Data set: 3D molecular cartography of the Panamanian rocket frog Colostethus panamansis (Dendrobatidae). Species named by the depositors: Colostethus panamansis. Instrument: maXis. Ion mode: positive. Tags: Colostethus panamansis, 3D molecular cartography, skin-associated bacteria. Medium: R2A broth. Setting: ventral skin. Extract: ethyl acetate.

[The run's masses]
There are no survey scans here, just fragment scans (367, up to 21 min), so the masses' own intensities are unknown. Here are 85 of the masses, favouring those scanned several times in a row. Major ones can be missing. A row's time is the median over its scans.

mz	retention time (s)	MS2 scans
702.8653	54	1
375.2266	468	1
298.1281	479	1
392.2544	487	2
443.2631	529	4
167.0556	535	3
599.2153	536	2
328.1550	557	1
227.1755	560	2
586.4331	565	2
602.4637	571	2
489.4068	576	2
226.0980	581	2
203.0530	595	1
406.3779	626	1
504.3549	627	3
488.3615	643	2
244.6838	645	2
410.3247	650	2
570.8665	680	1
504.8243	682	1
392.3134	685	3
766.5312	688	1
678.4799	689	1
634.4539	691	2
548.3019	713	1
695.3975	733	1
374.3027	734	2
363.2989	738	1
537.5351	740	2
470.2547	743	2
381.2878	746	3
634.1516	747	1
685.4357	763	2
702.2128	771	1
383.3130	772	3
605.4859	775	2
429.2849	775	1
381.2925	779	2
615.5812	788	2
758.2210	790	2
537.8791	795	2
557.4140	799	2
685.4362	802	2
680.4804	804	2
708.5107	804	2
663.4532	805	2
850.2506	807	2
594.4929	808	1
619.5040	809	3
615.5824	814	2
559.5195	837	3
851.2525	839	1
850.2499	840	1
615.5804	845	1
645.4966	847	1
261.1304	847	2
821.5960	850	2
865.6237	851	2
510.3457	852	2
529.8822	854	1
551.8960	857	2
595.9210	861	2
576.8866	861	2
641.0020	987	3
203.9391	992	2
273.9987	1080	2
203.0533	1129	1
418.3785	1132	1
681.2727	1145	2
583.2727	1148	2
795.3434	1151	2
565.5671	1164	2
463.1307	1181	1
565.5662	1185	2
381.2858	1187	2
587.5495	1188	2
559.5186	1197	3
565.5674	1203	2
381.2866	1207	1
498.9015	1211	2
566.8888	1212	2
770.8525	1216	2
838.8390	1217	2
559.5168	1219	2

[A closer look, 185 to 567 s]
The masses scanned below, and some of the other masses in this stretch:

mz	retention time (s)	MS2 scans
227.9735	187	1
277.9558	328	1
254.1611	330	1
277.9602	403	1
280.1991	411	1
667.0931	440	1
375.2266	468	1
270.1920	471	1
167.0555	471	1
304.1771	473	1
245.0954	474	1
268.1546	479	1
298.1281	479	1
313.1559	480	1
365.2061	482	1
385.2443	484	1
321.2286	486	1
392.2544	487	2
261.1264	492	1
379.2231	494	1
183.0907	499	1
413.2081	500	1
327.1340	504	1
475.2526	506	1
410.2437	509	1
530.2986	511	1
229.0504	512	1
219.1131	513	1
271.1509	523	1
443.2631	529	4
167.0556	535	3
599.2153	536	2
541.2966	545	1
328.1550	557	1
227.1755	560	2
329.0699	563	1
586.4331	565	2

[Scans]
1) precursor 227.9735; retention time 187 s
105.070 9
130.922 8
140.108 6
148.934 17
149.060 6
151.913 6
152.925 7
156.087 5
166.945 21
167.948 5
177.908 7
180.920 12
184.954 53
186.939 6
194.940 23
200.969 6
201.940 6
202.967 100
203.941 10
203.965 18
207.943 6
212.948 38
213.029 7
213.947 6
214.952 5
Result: Likely inorganic or metal-containing ion.

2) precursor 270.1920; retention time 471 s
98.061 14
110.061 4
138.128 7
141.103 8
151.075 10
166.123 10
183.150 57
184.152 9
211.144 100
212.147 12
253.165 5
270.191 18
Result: C12H24N5O2+; most likely C12H23N5O2 as [M+H]+. No structure assigned.
Ranked candidates for C12H23N5O2 [M+H]+: cyclo(L-Leu-Arg), CC(C)CC1NC(=O)C(CCCNC(=N)N)NC1=O: 44%; CCC(C)C1NC(=O)C(CCCNC(=N)N)NC1=O (in silico): 7%; something else: 49%
Peak formulas, by exact mass: 98.061 C5H8NO+; 110.061 C6H8NO+; 138.128 C9H16N+; 141.103 C7H13N2O+; 151.075 C9H11O2+; 166.123 C10H16NO+; 183.150 C10H19N2O+ loss of C2H5N3O; 211.144 C11H19N2O2+ loss of CH5N3; 253.165 C12H21N4O2+ loss of NH3; 270.191 C12H24N5O2+ (precursor)

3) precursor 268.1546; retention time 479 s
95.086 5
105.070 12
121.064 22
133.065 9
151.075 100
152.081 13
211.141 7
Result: Tentative composition C14H22NO4+.
Peak formulas, by exact mass: 95.086 C7H11+; 105.070 C8H9+; 121.064 C8H9O+; 133.065 C9H9O+; 151.075 C9H11O2+

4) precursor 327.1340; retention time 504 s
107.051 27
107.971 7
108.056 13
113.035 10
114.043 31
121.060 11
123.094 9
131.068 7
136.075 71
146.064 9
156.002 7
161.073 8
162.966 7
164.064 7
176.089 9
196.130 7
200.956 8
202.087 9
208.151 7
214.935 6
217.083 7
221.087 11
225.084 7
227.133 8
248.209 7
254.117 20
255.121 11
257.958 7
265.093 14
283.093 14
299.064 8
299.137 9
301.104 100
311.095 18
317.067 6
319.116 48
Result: Tentative composition C18H19N2O4+. A better scan would help confirm this. Much of the strong signal is not assigned to this ion.

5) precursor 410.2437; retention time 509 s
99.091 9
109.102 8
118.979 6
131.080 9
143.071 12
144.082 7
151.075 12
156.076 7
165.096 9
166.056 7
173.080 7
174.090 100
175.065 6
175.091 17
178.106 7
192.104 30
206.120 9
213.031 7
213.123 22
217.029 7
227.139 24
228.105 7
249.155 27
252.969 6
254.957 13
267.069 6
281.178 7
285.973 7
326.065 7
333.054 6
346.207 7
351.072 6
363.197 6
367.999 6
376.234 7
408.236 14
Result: Small ions: 131.080 C5H11N2O2+, 109.102 C8H13+, 99.091 C5H11N2+.

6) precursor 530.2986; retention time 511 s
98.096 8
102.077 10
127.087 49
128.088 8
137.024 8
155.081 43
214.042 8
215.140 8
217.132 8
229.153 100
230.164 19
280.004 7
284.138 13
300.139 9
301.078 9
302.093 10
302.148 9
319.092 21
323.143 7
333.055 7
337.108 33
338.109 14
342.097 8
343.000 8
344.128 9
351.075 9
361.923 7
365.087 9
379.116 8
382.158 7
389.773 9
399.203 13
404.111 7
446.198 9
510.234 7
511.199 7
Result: C27H40N5O6+; most likely C27H39N5O6 as [M+H]+. No structure assigned. A better scan would help confirm this.
Ranked candidates for C27H39N5O6 [M+H]+: CCC(C)C(NC(=O)C1CCCN1C(=O)C(Cc1ccccc1)NC(=O)C1CCCN1C(=O)CN)C(=O)O: 40%; CC(C)CC(NC(=O)C1CCCN1C(=O)C(Cc1ccccc1)NC(=O)C1CCCN1C(=O)CN)C(=O)O: 17%; something else: 43%
Peak formulas, by exact mass: 98.096 C6H12N+; 127.087 C6H11N2O+; 137.024 C7H5O3+; 155.081 C7H11N2O2+; 215.140 C10H19N2O3+; 229.153 C11H21N2O3+; 230.164 C14H20N3+; 319.092 C15H15N2O6+; 323.143 C24H19O+; 342.097 C18H16NO6+

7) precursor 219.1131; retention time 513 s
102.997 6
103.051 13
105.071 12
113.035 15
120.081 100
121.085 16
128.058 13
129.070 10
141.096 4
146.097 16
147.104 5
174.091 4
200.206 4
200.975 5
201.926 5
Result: C12H15N2O2+; most likely C12H14N2O2 as [M+H]+. No structure assigned. Likely class: Carboxylic acids and derivatives.
Ranked candidates for C12H14N2O2 [M+H]+: Cyclo(L-Phe-Ala), CC1NC(=O)C(Cc2ccccc2)NC1=O: 45%; something else: 55%
Peak formulas, by exact mass: 103.051 C3H7N2O2+; 105.071 C8H9+; 113.035 C4H5N2O2+; 120.081 C8H10N+ loss of C4H5NO2; 129.070 C10H9+ loss of C2H6N2O2; 146.097 C10H12N+ loss of C2H3NO2; 174.091 C11H12NO+ loss of CH3NO

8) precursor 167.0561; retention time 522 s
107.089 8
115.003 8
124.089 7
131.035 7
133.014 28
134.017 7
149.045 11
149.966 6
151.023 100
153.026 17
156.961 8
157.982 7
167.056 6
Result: C5H11O6+; most likely C5H10O6 as [M+H]+. No structure assigned. A better scan would help confirm this.
Peak formulas, by exact mass: 115.003 C4H3O4+; 131.035 C5H7O4+ loss of 2 H2O; 133.014 C4H5O5+; 149.045 C5H9O5+ loss of H2O; 151.023 C4H7O6+ loss of CH4; 167.056 C5H11O6+ (precursor)

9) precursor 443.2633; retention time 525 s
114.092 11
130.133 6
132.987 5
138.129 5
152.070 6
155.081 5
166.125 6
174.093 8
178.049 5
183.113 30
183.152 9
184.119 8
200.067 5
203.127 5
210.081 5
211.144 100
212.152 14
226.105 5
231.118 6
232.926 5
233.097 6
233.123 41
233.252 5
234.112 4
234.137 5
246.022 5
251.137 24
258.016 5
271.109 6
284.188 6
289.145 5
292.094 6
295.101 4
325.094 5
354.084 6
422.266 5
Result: Ion formula C22H36N4NaO4+; adduct and structure open. A better scan would help confirm this.
Peak formulas, by exact mass: 114.092 C6H12NO+; 130.133 C6H16N3+; 138.129 C9H16N+; 155.081 C7H11N2O2+; 174.093 C11H12NO+; 231.118 C18H15+; 233.097 C17H13O+; 284.188 C15H26NO4+; 289.145 C17H21O4+

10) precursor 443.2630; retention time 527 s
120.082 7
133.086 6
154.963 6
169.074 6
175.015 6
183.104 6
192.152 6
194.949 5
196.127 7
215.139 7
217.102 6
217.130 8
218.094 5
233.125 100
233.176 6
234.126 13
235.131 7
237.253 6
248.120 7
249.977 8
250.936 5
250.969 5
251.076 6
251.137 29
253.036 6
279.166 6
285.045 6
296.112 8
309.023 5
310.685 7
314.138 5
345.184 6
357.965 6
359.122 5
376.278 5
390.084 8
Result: Ion formula C22H36N4NaO4+; adduct and structure open. A better scan would help confirm this.
Peak formulas, by exact mass: 120.082 C8H10N+; 196.127 C6H18N3O4+; 217.102 C17H13+; 279.166 C13H24N2NaO3+; 314.138 C16H21NNaO4+; 345.184 C19H25N2O4+

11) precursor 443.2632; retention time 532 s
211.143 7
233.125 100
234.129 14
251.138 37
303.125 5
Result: Ion formula C22H36N4NaO4+; adduct and structure open.

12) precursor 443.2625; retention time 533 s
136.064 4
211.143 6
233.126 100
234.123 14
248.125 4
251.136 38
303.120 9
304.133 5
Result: Ion formula C22H36N4NaO4+; adduct and structure open. A better scan would help confirm this.
Peak formulas, by exact mass: 248.125 C12H19NNaO3+; 251.136 C11H20N2NaO3+

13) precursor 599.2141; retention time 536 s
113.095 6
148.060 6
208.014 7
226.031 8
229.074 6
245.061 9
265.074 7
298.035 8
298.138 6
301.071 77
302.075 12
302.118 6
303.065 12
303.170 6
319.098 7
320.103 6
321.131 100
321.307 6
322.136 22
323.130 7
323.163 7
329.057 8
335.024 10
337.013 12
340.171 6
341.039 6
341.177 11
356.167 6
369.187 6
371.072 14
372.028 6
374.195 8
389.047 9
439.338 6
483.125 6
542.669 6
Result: Formula candidates: C31H35O12+ 0.28.

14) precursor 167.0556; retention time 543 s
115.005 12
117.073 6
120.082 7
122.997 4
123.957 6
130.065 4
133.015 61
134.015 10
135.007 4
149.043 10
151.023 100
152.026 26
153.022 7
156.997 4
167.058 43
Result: C5H11O6+; most likely C5H10O6 as [M+H]+. No structure assigned. A better scan would help confirm this.
Peak formulas, by exact mass: 133.015 C4H5O5+; 151.023 C4H7O6+ loss of CH4

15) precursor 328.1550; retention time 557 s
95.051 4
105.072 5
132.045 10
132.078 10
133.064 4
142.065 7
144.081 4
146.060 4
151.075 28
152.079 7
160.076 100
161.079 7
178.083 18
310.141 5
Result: C19H22NO4+; most likely C19H21NO4 as [M+H]+. No structure assigned.
Peak formulas, by exact mass: 95.051 C6H7O+; 132.045 C8H6NO+; 133.064 C9H9O+; 142.065 C10H8N+; 144.081 C10H10N+; 146.060 C9H8NO+; 151.075 C9H11O2+; 160.076 C10H10NO+; 310.141 C19H20NO3+ loss of H2O

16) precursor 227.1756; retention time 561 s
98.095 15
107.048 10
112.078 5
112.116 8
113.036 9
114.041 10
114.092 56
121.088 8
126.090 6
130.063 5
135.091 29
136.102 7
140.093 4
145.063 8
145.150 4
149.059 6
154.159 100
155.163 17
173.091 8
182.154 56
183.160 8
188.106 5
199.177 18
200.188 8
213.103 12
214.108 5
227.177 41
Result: Ion formula C12H23N2O2+; adduct and structure open. Likely class: Carboxylic acids and derivatives.
Peak formulas, by exact mass: 98.095 C6H12N+; 107.048 C7H7O+; 113.036 C4H5N2O2+; 114.092 C6H12NO+; 126.090 C7H12NO+; 154.159 C10H20N+ loss of C2H3NO2; 182.154 C11H20NO+ loss of CH3NO; 227.177 C12H23N2O2+ (precursor)

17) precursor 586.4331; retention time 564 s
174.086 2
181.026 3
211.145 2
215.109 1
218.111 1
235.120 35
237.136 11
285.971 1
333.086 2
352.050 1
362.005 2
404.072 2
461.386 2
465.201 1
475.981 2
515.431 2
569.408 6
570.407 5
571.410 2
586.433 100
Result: Mass differences fit NH3 to 569.408.

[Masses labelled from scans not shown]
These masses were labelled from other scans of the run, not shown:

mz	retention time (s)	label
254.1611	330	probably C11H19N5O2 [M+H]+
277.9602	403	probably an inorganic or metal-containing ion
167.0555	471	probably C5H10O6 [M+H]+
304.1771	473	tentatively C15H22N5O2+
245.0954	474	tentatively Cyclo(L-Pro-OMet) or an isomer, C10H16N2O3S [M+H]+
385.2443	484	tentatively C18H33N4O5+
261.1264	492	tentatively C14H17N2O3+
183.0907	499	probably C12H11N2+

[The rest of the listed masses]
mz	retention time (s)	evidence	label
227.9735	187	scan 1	probably an inorganic or metal-containing ion
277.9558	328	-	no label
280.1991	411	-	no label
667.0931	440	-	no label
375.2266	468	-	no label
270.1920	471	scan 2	probably C12H23N5O2 [M+H]+
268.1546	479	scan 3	tentatively C14H22NO4+
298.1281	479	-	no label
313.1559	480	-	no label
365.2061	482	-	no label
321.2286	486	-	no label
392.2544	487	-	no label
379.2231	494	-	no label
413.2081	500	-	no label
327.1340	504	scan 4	tentatively C18H19N2O4+ (the spectrum may be mixed)
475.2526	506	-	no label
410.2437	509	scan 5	no label
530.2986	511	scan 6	probably C27H39N5O6 [M+H]+
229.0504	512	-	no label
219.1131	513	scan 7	probably C12H14N2O2 [M+H]+
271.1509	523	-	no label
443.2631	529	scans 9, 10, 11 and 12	probably C22H36N4NaO4+
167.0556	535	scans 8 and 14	probably C5H10O6 [M+H]+
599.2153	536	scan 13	no label
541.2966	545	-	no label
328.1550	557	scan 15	probably C19H21NO4 [M+H]+
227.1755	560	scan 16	C12H23N2O2+
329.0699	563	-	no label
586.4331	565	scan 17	no label